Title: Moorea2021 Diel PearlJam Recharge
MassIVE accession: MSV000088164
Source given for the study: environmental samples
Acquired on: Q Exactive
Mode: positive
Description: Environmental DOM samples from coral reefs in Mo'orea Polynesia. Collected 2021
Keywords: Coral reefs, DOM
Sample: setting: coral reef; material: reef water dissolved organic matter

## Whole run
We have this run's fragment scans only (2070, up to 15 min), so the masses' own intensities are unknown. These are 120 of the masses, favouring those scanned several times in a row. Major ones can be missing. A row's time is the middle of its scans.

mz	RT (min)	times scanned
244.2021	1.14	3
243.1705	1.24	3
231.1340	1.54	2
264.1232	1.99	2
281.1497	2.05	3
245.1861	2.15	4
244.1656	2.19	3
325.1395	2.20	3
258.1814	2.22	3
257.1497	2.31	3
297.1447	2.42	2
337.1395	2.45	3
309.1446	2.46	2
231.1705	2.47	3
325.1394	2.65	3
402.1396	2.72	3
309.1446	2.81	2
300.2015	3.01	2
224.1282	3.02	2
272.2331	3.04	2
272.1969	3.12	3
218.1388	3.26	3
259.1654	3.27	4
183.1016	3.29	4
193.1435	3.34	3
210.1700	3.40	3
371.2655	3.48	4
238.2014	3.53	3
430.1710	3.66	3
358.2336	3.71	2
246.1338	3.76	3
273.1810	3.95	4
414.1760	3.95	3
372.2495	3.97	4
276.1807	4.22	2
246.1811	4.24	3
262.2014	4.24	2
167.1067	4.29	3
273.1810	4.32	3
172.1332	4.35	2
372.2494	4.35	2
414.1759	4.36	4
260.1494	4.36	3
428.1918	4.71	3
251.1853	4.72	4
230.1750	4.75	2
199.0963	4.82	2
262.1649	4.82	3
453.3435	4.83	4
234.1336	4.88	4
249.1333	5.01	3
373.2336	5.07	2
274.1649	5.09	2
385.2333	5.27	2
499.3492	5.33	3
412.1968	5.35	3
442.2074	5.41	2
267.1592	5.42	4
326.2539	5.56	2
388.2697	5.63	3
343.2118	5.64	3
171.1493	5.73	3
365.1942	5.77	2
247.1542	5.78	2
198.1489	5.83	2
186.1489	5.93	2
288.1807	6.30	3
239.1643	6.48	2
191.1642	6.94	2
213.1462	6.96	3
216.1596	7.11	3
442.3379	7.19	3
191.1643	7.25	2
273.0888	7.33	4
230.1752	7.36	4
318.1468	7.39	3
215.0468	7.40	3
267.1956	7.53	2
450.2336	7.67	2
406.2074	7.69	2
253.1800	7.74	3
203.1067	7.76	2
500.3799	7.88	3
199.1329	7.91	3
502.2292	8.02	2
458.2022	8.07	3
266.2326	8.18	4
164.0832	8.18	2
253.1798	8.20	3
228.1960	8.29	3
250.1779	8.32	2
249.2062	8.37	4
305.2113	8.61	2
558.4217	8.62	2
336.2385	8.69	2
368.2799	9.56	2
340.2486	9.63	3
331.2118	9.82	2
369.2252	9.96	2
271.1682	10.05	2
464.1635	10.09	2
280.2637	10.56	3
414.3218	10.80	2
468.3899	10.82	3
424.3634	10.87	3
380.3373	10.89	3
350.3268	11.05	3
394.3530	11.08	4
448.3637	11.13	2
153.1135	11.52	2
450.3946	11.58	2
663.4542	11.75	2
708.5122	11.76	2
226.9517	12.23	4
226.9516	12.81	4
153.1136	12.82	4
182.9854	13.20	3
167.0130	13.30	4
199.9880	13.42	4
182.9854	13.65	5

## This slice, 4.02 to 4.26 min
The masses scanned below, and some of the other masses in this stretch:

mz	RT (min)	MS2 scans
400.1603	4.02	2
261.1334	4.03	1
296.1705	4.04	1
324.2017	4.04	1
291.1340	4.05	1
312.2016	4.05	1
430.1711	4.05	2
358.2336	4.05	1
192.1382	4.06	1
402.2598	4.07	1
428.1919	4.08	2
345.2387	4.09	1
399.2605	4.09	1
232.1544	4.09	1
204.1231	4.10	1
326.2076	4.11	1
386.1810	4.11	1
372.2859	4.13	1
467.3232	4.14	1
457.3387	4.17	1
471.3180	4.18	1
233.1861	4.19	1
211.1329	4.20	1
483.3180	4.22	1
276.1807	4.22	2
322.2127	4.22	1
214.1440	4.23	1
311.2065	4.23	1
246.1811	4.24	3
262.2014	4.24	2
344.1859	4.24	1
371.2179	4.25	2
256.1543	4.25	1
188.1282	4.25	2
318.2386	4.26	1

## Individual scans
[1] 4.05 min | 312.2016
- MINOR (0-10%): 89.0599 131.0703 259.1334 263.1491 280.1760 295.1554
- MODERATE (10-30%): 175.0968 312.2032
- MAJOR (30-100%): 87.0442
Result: Ion C13H30NO7+, likely [M+NH4]+ of C13H26O7; structure open.
Peak assignments: 87.0442 C4H7O2+; 89.0599 C4H9O2+; 131.0703 C6H11O3+; 263.1491 C12H23O6+; 280.1760 C12H26NO6+ (CH4O lost); 312.2032 C13H30NO7+ (precursor)
Candidates for C13H26O7 [M+NH4]+, with the chance of each: COCCOCCOCCOCCOCCOC(C)=O (0.18); 2-methoxy-1,4,7,10,13,16-hexaoxacyclooctadecane, COC1COCCOCCOCCOCCOCCO1 (0.07); COCCOCCOCCOCCOCCOCC=O (0.03); other (0.72)

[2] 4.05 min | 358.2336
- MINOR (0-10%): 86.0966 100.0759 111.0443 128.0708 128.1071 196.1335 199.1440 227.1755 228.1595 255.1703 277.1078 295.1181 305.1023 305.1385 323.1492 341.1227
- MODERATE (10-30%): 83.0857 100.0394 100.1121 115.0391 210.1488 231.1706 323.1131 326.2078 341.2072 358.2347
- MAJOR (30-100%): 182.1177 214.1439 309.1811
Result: Ion C17H32N3O5+, likely [M+H]+ of C17H31N3O5; structure open.
Peak assignments: 83.0857 C6H11+; 86.0966 C5H12N+; 100.0394 C4H6NO2+; 100.0759 C5H10NO+; 100.1121 C6H14N+; 111.0443 C6H7O2+; 115.0391 C5H7O3+; 128.0708 C6H10NO2+; 128.1071 C7H14NO+; 182.1177 C10H16NO2+; 196.1335 C11H18NO2+; 199.1440 C10H19N2O2+; 210.1488 C12H20NO2+; 214.1439 C11H20NO3+; 227.1755 C12H23N2O2+; 228.1595 C12H22NO3+; 231.1706 C11H23N2O3+; 255.1703 C13H23N2O3+; 309.1811 C16H25N2O4+; 326.2078 C16H28N3O4+ (CH4O lost); 341.2072 C17H29N2O5+ (NH3 lost); 358.2347 C17H32N3O5+ (precursor)

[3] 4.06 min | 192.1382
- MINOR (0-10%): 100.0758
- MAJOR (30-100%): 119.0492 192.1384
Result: Composition C12H18NO+; not identified further. Class: Benzene and substituted derivatives.
Peak assignments: 100.0758 C5H10NO+ (C7H8 lost); 119.0492 C8H7O+ (C4H11N lost); 192.1384 C12H18NO+ (precursor)

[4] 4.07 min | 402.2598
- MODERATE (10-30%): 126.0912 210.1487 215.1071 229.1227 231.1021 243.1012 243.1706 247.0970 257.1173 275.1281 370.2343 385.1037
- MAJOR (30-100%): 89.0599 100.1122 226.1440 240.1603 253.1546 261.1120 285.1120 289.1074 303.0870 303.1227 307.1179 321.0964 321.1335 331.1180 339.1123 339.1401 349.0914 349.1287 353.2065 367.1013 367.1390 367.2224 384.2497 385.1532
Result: Composition C19H36N3O6+; not identified further. This scan alone may not settle the call. Some main peaks are unassigned, so the spectrum may be mixed.

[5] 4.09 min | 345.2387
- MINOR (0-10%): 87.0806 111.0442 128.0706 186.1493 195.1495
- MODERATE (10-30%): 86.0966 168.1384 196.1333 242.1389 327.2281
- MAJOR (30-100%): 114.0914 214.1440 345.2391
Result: Ion C17H33N2O5+, likely [M+H]+ of C17H32N2O5; structure open. Class: Fatty Acyls.
Peak assignments: 86.0966 C5H12N+; 87.0806 C5H11O+; 111.0442 C6H7O2+; 114.0914 C6H12NO+; 128.0706 C6H10NO2+; 168.1384 C10H18NO+; 186.1493 C10H20NO2+; 195.1495 C11H19N2O+; 196.1333 C11H18NO2+; 214.1440 C11H20NO3+; 242.1389 C12H20NO4+; 327.2281 C17H31N2O4+ (H2O lost); 345.2391 C17H33N2O5+ (precursor)

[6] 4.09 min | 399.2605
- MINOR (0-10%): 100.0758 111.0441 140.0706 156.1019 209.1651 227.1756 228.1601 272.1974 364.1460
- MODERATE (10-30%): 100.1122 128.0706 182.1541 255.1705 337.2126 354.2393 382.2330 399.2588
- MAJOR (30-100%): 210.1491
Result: Composition C19H35N4O5+; not identified further. Class: Carboxylic acids and derivatives.
Peak assignments: 100.0758 C5H10NO+; 100.1122 C6H14N+; 111.0441 C6H7O2+; 128.0706 C6H10NO2+; 140.0706 C7H10NO2+; 156.1019 C8H14NO2+; 182.1541 C11H20NO+; 209.1651 C12H21N2O+; 210.1491 C12H20NO2+; 227.1756 C12H23N2O2+; 228.1601 C12H22NO3+; 255.1705 C13H23N2O3+; 272.1974 C13H26N3O3+; 337.2126 C18H29N2O4+ (CH6N2O lost); 354.2393 C18H32N3O4+ (CH3NO lost); 382.2330 C19H32N3O5+ (NH3 lost); 399.2588 C19H35N4O5+ (precursor)

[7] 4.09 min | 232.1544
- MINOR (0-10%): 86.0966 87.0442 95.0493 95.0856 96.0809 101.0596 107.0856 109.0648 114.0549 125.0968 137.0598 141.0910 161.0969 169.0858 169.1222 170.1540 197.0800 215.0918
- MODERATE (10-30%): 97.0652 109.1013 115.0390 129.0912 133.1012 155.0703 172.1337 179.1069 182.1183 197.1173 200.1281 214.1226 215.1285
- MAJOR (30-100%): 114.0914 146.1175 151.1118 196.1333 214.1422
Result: Composition C11H22NO4+; not identified further.
Peak assignments: 87.0442 C4H7O2+; 95.0493 C6H7O+; 95.0856 C7H11+; 97.0652 C6H9O+; 101.0596 C5H9O2+; 107.0856 C8H11+; 109.0648 C7H9O+; 109.1013 C8H13+; 115.0390 C5H7O3+; 125.0968 C8H13O+; 129.0912 C7H13O2+; 133.1012 C10H13+; 137.0598 C8H9O2+; 141.0910 C8H13O2+ (C3H9NO2 lost); 151.1118 C10H15O+; 155.0703 C8H11O3+; 161.0969 C11H13O+; 169.0858 C9H13O3+; 169.1222 C10H17O2+ (CH5NO2 lost); 170.1540 C10H20NO+ (CH2O3 lost); 172.1337 C9H18NO2+ (C2H4O2 lost); 179.1069 C11H15O2+ (2 H2O + NH3 lost); 182.1183 C10H16NO2+; 196.1333 C11H18NO2+ (2 H2O lost); 197.1173 C11H17O3+ (H2O + NH3 lost); 200.1281 C10H18NO3+ (CH4O lost); 215.1285 C11H19O4+ (NH3 lost)

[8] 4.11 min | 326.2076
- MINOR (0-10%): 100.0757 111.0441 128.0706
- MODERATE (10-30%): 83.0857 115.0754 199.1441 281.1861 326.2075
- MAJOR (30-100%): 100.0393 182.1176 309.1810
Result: Composition C16H28N3O4+; not identified further. Class: Carboxylic acids and derivatives.
Peak assignments: 83.0857 C6H11+; 100.0393 C4H6NO2+; 100.0757 C5H10NO+; 111.0441 C6H7O2+; 115.0754 C6H11O2+; 128.0706 C6H10NO2+; 182.1176 C10H16NO2+; 199.1441 C10H19N2O2+; 281.1861 C15H25N2O3+ (CH3NO lost); 309.1810 C16H25N2O4+ (NH3 lost); 326.2075 C16H28N3O4+ (precursor)

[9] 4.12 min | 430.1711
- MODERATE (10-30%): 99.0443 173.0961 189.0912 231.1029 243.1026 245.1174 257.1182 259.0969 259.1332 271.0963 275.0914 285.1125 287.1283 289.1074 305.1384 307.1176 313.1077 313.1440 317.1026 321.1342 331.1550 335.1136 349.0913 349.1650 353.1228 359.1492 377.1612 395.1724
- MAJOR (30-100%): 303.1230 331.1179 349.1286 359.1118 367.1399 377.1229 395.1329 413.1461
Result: Ion C19H28NO10+, likely [M+NH4]+ of C19H24O10; structure open.
Peak assignments: 99.0443 C5H7O2+; 173.0961 C12H13O+; 189.0912 C12H13O2+; 245.1174 C15H17O3+; 257.1182 C16H17O3+; 259.1332 C16H19O3+; 271.0963 C16H15O4+; 285.1125 C17H17O4+; 287.1283 C17H19O4+; 289.1074 C16H17O5+; 303.1230 C17H19O5+; 305.1384 C17H21O5+; 307.1176 C16H19O6+; 313.1077 C18H17O5+; 317.1026 C17H17O6+; 321.1342 C17H21O6+; 331.1179 C18H19O6+; 335.1136 C17H19O7+; 349.0913 C17H17O8+; 349.1286 C18H21O7+; 353.1228 C17H21O8+ (C2H7NO2 lost); 359.1118 C19H19O7+; 367.1399 C18H23O8+ (CH5NO2 lost); 377.1229 C19H21O8+ (2 H2O + NH3 lost); 395.1329 C19H23O9+ (H2O + NH3 lost)

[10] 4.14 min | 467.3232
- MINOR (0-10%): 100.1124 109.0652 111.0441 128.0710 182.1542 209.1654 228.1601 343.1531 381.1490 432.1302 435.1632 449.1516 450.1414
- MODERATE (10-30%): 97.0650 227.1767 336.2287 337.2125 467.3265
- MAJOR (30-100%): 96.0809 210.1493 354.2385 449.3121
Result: Ion C24H43N4O5+, likely [M+H]+ of C24H42N4O5; structure open.
Peak assignments: 96.0809 C6H10N+; 97.0650 C6H9O+; 100.1124 C6H14N+; 109.0652 C7H9O+; 111.0441 C6H7O2+; 128.0710 C6H10NO2+; 182.1542 C11H20NO+; 209.1654 C12H21N2O+; 210.1493 C12H20NO2+; 228.1601 C12H22NO3+; 336.2287 C18H30N3O3+; 337.2125 C18H29N2O4+; 354.2385 C18H32N3O4+; 449.3121 C24H41N4O4+ (H2O lost); 467.3265 C24H43N4O5+ (precursor)

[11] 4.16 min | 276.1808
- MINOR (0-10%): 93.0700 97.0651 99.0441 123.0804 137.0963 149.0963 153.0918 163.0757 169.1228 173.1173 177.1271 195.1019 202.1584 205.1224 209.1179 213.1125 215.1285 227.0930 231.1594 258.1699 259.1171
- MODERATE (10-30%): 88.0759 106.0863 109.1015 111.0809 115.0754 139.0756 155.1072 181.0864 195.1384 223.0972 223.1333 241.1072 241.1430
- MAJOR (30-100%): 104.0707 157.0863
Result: Composition C13H26NO5+; not identified further.
Peak assignments: 93.0700 C7H9+; 97.0651 C6H9O+; 99.0441 C5H7O2+; 109.1015 C8H13+; 111.0809 C7H11O+; 115.0754 C6H11O2+; 123.0804 C8H11O+; 137.0963 C9H13O+; 139.0756 C8H11O2+; 149.0963 C10H13O+; 155.1072 C9H15O2+; 157.0863 C8H13O3+; 163.0757 C10H11O2+; 169.1228 C10H17O2+; 173.1173 C9H17O3+; 177.1271 C12H17O+; 181.0864 C10H13O3+; 195.1019 C11H15O3+; 195.1384 C12H19O2+; 205.1224 C13H17O2+; 209.1179 C12H17O3+; 213.1125 C11H17O4+; 215.1285 C11H19O4+ (C2H7NO lost); 223.1333 C13H19O3+ (2 H2O + NH3 lost); 231.1594 C12H23O4+ (CH3NO lost); 241.1430 C13H21O4+ (H2O + NH3 lost); 258.1699 C13H24NO4+ (H2O lost)

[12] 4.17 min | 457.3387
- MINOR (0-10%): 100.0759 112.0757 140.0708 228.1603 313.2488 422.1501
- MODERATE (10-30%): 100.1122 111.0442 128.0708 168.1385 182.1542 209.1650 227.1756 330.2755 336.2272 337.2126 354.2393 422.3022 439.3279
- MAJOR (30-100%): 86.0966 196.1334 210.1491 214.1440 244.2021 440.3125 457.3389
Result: Ion C23H45N4O5+, likely [M+H]+ of C23H44N4O5; structure open.
Peak assignments: 86.0966 C5H12N+; 100.0759 C5H10NO+; 100.1122 C6H14N+; 111.0442 C6H7O2+; 112.0757 C6H10NO+; 128.0708 C6H10NO2+; 140.0708 C7H10NO2+; 168.1385 C10H18NO+; 182.1542 C11H20NO+; 196.1334 C11H18NO2+; 209.1650 C12H21N2O+; 210.1491 C12H20NO2+; 214.1440 C11H20NO3+; 227.1756 C12H23N2O2+; 228.1603 C12H22NO3+; 244.2021 C12H26N3O2+; 313.2488 C17H33N2O3+; 330.2755 C17H36N3O3+; 354.2393 C18H32N3O4+; 422.3022 C23H40N3O4+ (H2O + NH3 lost); 439.3279 C23H43N4O4+ (H2O lost); 440.3125 C23H42N3O5+ (NH3 lost); 457.3389 C23H45N4O5+ (precursor)

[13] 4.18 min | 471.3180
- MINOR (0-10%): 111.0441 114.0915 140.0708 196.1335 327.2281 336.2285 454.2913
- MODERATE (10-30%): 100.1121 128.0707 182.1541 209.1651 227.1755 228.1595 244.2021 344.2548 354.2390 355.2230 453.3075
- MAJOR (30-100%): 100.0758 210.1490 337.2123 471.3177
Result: Ion C23H43N4O6+, likely [M+H]+ of C23H42N4O6; structure open.
Peak assignments: 100.0758 C5H10NO+; 100.1121 C6H14N+; 111.0441 C6H7O2+; 114.0915 C6H12NO+; 128.0707 C6H10NO2+; 140.0708 C7H10NO2+; 182.1541 C11H20NO+; 196.1335 C11H18NO2+; 209.1651 C12H21N2O+; 210.1490 C12H20NO2+; 227.1755 C12H23N2O2+; 228.1595 C12H22NO3+; 244.2021 C12H26N3O2+; 327.2281 C17H31N2O4+; 336.2285 C18H30N3O3+; 337.2123 C18H29N2O4+; 344.2548 C17H34N3O4+; 354.2390 C18H32N3O4+; 355.2230 C18H31N2O5+; 453.3075 C23H41N4O5+ (H2O lost); 454.2913 C23H40N3O6+ (NH3 lost); 471.3177 C23H43N4O6+ (precursor)

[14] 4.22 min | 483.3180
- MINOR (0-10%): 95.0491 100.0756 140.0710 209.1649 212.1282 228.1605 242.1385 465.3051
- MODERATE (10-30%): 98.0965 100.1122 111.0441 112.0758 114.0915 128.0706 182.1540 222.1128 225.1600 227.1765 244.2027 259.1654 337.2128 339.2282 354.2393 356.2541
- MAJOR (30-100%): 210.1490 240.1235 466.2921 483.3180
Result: Ion C24H43N4O6+, likely [M+H]+ of C24H42N4O6; structure open.
Peak assignments: 95.0491 C6H7O+; 98.0965 C6H12N+; 100.0756 C5H10NO+; 100.1122 C6H14N+; 111.0441 C6H7O2+; 112.0758 C6H10NO+; 114.0915 C6H12NO+; 128.0706 C6H10NO2+; 140.0710 C7H10NO2+; 182.1540 C11H20NO+; 209.1649 C12H21N2O+; 210.1490 C12H20NO2+; 212.1282 C11H18NO3+; 222.1128 C12H16NO3+; 225.1600 C12H21N2O2+; 227.1765 C12H23N2O2+; 228.1605 C12H22NO3+; 240.1235 C12H18NO4+; 242.1385 C12H20NO4+; 244.2027 C12H26N3O2+; 259.1654 C12H23N2O4+; 337.2128 C18H29N2O4+; 339.2282 C18H31N2O4+; 354.2393 C18H32N3O4+; 356.2541 C18H34N3O4+; 466.2921 C24H40N3O6+ (NH3 lost); 483.3180 C24H43N4O6+ (precursor)

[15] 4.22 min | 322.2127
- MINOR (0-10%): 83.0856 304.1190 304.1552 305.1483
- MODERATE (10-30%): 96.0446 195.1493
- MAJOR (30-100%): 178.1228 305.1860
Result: Mass differences fit NH3 to 305.1860. Ranked ion formulas (unconfirmed): C17H28N3O3+ 0.95. The first would be C17H27N3O3 as [M+H]+. If C17H28N3O3+: fragment formulas: 305.1860 C17H25N2O3+, 195.1493 C11H19N2O+, 178.1228 C11H16NO+, 96.0446 C5H6NO+, 83.0856 C6H11+. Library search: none.

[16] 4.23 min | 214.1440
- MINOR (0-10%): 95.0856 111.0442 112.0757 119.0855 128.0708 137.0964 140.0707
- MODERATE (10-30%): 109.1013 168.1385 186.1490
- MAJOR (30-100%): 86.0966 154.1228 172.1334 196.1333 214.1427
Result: Composition C11H20NO3+; not identified further.
Peak assignments: 86.0966 C5H12N+; 95.0856 C7H11+; 109.1013 C8H13+; 111.0442 C6H7O2+; 112.0757 C6H10NO+; 119.0855 C9H11+; 128.0708 C6H10NO2+ (C5H10O lost); 137.0964 C9H13O+ (C2H7NO2 lost); 140.0707 C7H10NO2+ (C4H10O lost); 154.1228 C9H16NO+ (C2H4O2 lost); 168.1385 C10H18NO+ (CH2O2 lost); 172.1334 C9H18NO2+ (C2H2O lost); 186.1490 C10H20NO2+ (CO lost); 196.1333 C11H18NO2+ (H2O lost); 214.1427 C11H20NO3+ (precursor)

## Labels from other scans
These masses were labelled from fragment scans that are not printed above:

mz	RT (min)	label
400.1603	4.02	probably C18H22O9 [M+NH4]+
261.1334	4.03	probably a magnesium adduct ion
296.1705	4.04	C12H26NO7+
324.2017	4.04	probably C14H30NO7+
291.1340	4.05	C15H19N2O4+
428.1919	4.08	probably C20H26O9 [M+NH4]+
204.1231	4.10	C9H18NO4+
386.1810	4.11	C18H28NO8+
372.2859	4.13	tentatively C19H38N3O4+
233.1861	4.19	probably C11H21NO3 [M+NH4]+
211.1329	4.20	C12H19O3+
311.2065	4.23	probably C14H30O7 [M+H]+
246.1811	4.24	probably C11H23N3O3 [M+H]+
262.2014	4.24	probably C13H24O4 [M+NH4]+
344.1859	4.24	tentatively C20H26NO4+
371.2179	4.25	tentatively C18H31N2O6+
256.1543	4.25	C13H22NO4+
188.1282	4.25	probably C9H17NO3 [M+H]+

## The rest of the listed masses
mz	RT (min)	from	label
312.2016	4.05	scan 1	probably C13H26O7 [M+NH4]+
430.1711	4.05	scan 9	probably C19H24O10 [M+NH4]+
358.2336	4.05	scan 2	probably C17H31N3O5 [M+H]+
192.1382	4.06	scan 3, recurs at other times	C12H18NO+ (perhaps background, or a peak's tail)
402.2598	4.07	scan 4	probably C19H36N3O6+ (the spectrum may be mixed)
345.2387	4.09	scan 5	probably C17H32N2O5 [M+H]+
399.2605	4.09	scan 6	C19H35N4O5+
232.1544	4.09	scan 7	C11H22NO4+
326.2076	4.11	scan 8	C16H28N3O4+
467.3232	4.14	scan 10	probably C24H42N4O5 [M+H]+
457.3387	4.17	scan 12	probably C23H44N4O5 [M+H]+
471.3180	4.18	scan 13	probably C23H42N4O6 [M+H]+
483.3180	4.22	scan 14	probably C24H42N4O6 [M+H]+
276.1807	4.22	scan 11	C13H26NO5+
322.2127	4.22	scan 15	unknown
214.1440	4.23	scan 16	C11H20NO3+
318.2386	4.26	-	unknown